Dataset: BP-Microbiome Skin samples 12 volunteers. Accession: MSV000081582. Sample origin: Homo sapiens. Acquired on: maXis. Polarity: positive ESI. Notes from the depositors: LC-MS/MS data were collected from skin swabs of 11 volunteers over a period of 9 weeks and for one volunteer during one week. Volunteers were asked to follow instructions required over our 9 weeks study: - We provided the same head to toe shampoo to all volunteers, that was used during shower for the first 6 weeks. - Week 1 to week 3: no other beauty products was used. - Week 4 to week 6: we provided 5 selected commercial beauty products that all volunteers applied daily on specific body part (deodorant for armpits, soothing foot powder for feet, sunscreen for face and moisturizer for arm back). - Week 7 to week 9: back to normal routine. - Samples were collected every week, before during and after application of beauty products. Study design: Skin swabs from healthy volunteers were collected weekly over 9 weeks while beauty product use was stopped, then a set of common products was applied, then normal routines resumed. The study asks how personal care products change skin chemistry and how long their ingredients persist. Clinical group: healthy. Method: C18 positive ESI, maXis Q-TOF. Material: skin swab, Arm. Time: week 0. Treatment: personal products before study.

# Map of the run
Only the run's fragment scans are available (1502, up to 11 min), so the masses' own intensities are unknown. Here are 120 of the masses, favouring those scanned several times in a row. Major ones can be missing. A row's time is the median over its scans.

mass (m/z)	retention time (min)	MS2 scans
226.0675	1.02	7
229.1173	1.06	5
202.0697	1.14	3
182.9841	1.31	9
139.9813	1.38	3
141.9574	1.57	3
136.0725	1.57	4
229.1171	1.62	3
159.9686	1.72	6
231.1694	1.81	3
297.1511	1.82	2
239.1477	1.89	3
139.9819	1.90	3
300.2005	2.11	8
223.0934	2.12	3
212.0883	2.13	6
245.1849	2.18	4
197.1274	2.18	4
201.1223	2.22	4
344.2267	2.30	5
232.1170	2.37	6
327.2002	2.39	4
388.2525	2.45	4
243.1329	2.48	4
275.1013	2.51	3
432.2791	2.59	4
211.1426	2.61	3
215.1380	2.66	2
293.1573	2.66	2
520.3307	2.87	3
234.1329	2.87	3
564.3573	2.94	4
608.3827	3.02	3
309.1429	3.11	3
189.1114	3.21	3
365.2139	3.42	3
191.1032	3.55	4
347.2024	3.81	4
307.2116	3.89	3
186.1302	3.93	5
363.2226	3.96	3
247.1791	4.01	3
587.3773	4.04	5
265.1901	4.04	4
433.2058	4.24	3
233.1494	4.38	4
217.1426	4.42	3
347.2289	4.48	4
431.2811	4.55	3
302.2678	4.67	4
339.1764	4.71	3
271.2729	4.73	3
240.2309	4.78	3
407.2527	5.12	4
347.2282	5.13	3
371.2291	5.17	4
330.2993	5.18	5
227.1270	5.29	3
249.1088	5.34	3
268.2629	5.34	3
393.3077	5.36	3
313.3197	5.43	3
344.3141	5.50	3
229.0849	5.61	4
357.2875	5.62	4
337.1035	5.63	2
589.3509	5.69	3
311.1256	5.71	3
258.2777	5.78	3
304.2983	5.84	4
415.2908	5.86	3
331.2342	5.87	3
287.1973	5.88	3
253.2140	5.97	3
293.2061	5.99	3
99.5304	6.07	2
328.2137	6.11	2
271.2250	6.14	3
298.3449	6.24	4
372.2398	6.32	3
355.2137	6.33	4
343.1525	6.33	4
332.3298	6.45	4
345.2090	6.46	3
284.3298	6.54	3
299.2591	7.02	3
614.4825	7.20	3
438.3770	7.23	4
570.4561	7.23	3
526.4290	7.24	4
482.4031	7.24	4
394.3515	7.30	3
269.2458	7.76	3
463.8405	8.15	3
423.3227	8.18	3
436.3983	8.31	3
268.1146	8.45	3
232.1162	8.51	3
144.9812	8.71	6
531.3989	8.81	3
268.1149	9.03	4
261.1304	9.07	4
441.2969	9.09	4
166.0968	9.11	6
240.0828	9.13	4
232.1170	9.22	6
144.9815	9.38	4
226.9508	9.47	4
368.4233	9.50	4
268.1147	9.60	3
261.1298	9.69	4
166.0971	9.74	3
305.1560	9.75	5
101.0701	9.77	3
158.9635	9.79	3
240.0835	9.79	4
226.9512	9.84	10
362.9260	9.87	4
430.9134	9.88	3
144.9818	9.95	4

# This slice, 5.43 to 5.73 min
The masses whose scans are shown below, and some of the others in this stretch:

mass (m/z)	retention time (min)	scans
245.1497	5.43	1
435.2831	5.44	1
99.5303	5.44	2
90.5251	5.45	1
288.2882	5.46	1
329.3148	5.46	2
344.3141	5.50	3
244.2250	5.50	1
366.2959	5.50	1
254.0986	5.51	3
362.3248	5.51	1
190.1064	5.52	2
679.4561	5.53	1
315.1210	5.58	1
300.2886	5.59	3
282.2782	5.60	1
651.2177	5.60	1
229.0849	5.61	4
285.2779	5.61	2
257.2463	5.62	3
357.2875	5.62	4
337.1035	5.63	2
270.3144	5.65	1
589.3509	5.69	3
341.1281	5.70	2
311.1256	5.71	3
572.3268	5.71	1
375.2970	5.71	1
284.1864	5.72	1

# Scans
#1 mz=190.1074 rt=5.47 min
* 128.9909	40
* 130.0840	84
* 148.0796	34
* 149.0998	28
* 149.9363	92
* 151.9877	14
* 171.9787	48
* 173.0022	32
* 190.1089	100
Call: Best ion formula, uncertain: C8H16NO4+. A better scan would help confirm this. Some main peaks are unassigned, so the spectrum may be mixed.

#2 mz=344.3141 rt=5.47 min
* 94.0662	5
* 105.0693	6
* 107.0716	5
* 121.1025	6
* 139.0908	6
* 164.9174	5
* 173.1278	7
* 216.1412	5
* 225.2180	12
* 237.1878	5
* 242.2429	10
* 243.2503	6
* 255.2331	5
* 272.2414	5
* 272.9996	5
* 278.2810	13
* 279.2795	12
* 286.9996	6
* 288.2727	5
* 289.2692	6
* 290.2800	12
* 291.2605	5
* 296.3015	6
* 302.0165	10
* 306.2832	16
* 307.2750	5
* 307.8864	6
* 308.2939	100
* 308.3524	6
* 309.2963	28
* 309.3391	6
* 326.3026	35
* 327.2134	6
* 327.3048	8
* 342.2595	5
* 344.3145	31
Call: Composition C20H42NO3+; not identified further. A better scan would help confirm this.

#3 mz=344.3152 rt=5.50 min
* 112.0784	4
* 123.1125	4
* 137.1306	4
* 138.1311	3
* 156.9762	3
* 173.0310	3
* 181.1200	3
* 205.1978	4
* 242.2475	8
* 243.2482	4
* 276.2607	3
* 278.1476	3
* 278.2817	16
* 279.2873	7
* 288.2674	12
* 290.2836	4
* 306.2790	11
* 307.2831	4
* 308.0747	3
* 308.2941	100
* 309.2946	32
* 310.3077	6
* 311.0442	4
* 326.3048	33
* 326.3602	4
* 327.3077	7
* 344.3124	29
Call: Assigned product ions: 326.3048 C20H40NO2+, 308.2941 C20H38NO+, 278.2817 C19H36N+, 242.2475 C15H32NO+. Ion C20H42NO3+, likely [M+H]+ of C20H41NO3; structure open.

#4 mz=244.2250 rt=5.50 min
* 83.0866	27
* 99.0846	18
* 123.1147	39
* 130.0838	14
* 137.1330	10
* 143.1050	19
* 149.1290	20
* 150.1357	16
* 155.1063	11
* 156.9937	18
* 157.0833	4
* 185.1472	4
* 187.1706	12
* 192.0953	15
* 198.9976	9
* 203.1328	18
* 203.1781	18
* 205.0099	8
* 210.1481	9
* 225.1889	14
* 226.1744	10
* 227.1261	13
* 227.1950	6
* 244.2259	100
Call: Best ion formula, uncertain: C14H30NO2+. A better scan would help confirm this. Some main peaks are unassigned, so the spectrum may be mixed.

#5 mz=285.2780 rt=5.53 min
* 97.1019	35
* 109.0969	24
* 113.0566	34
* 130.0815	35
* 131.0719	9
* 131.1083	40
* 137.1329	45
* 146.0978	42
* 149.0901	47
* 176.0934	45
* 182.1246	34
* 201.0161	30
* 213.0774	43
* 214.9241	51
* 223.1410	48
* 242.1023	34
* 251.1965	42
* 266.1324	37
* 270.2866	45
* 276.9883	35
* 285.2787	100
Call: Best ion formula, uncertain: C18H37O2+. A better scan would help confirm this. Some main peaks are unassigned, so the spectrum may be mixed.

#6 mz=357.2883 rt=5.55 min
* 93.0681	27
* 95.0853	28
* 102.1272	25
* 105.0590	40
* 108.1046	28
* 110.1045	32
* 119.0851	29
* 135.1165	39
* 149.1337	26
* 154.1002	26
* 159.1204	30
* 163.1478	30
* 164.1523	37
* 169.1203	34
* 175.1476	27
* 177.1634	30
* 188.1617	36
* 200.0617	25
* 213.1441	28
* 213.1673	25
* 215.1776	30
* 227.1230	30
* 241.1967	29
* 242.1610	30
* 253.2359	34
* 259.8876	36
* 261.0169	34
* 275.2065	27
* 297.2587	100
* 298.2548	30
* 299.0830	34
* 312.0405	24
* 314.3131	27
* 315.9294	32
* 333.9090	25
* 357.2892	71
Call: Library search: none. Formula: undetermined. Fragments with one fitting formula: 149.1337 C11H17+, 102.1272 C6H16N+, 95.0853 C7H11+.

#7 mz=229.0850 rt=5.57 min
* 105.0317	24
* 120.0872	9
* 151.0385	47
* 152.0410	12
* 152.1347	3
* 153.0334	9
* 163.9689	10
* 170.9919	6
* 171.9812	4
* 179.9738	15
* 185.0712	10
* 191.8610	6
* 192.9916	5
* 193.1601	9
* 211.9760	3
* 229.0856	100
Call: Tentatively oxybenzone, COc1ccc(C(=O)c2ccccc2)c(O)c1 or a related isomer (C14H12O3, [M+H]+).

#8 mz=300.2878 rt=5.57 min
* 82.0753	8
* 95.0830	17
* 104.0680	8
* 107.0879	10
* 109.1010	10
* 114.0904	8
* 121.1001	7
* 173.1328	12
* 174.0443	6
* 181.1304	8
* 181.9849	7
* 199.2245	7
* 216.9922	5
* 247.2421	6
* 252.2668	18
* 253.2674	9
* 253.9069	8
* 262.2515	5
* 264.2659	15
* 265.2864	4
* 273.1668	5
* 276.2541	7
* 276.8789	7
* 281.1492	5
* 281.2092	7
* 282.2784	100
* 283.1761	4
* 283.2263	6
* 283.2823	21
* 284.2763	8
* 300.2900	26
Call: Assigned ions: 282.2784 C18H36NO+, 252.2668 C17H34N+. Ion C18H38NO2+, likely [M+H]+ of C18H37NO2; structure open.

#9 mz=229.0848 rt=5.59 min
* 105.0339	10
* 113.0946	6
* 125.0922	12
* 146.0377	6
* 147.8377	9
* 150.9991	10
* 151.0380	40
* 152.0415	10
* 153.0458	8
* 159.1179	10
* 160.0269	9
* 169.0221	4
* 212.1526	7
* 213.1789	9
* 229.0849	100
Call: Peaks explained: 151.0380 C8H7O3+, 105.0339 C7H5O+. Ion C14H13O3+, likely [M+H]+ of C14H12O3; structure open.

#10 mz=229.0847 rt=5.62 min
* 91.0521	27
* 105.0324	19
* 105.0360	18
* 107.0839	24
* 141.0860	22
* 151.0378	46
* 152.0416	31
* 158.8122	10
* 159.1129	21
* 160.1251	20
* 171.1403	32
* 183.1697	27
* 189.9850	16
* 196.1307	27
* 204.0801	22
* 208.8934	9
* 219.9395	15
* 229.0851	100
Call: Composition C14H13O3+; not identified further. A better scan would help confirm this.

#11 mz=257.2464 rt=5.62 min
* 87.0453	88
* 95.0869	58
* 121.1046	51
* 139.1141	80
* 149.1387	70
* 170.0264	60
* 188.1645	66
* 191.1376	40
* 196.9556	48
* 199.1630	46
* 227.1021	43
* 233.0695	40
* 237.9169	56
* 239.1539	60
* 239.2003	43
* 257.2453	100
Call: Best ion formula, uncertain: C16H33O2+. A better scan would help confirm this. Some main peaks are unassigned, so the spectrum may be mixed.

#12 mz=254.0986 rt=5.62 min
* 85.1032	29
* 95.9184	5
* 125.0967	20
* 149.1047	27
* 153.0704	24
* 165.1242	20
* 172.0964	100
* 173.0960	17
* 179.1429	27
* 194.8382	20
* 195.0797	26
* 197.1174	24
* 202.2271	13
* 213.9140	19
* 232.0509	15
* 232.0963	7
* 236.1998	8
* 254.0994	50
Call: Composition C10H17NNaO5+; not identified further. This ion alone may not settle the call.

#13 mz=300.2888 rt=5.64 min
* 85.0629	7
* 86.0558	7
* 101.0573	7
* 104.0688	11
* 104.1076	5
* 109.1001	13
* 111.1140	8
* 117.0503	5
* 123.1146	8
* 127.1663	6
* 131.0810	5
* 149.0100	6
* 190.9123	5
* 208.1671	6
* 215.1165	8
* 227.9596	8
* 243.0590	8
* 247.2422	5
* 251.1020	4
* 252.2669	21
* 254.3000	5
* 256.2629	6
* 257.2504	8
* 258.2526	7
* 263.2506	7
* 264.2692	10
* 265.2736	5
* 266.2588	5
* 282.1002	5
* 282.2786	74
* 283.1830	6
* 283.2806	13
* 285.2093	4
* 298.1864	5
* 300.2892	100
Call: Assigned ions: 282.2786 C18H36NO+, 264.2692 C18H34N+, 256.2629 C16H34NO+, 252.2669 C17H34N+, 247.2422 C18H31+, 109.1001 C8H13+. Composition C18H38NO2+; not identified further.

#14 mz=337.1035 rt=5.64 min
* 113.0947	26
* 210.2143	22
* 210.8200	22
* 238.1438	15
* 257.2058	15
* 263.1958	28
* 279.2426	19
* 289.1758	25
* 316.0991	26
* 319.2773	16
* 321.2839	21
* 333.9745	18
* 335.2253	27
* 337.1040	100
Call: Best ion formula, uncertain: C18H18NaO5+. This ion alone may not settle the call.

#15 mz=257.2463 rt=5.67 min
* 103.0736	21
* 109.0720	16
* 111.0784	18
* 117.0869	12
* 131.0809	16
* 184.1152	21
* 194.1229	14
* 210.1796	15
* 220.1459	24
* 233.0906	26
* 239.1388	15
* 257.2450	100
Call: Best ion formula, uncertain: C16H33O2+. A better scan would help confirm this. Some main peaks are unassigned, so the spectrum may be mixed.

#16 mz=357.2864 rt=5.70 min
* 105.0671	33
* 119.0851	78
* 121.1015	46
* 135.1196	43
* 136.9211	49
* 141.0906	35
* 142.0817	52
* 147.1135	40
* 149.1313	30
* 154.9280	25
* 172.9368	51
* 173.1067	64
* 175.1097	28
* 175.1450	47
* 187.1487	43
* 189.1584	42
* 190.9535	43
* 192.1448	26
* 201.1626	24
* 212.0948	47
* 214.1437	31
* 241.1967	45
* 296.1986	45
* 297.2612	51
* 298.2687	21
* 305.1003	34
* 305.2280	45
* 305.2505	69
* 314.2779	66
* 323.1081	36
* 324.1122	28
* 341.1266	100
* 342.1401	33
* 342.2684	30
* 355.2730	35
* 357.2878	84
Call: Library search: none. Formula: undetermined. Mass differences fit HNCO to 314.2779. Fragments with one fitting formula: 121.1015 C9H13+.

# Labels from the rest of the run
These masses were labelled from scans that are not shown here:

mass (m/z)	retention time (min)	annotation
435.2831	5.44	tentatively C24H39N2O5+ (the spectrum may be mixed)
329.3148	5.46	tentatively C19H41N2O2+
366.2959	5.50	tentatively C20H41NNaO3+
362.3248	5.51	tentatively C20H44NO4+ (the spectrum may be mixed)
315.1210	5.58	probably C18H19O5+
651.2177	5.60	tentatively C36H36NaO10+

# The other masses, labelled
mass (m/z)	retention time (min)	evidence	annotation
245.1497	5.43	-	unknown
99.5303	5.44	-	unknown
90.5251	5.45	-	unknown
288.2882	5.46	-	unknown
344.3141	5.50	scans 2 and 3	probably C20H41NO3 [M+H]+
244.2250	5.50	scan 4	tentatively C14H30NO2+ (the spectrum may be mixed)
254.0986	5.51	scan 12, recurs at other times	probably C10H17NNaO5+ (perhaps background, or a peak's tail)
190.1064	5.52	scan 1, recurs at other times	tentatively C8H16NO4+ (the spectrum may be mixed) (perhaps background, or a peak's tail)
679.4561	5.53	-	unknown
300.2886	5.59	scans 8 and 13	probably C18H37NO2 [M+H]+
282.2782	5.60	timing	probably [M+H-H2O]+ of the molecule that gives 300.2886 (C18H37NO2)
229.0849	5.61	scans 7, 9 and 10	tentatively oxybenzone or an isomer, C14H12O3 [M+H]+
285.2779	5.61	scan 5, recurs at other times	tentatively C18H37O2+ (the spectrum may be mixed) (perhaps background, or a peak's tail)
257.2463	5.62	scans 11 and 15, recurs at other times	tentatively C16H33O2+ (the spectrum may be mixed) (perhaps background, or a peak's tail)
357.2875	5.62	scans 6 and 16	unknown
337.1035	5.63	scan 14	tentatively C18H18NaO5+
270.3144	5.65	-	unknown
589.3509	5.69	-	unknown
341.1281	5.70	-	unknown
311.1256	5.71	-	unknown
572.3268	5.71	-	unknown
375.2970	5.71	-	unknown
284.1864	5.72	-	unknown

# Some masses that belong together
- At 5.59 min, 2 masses probably come from one molecule, C18H37NO2: 300.2886 [M+H]+ and 282.2782 [M+H-H2O]+.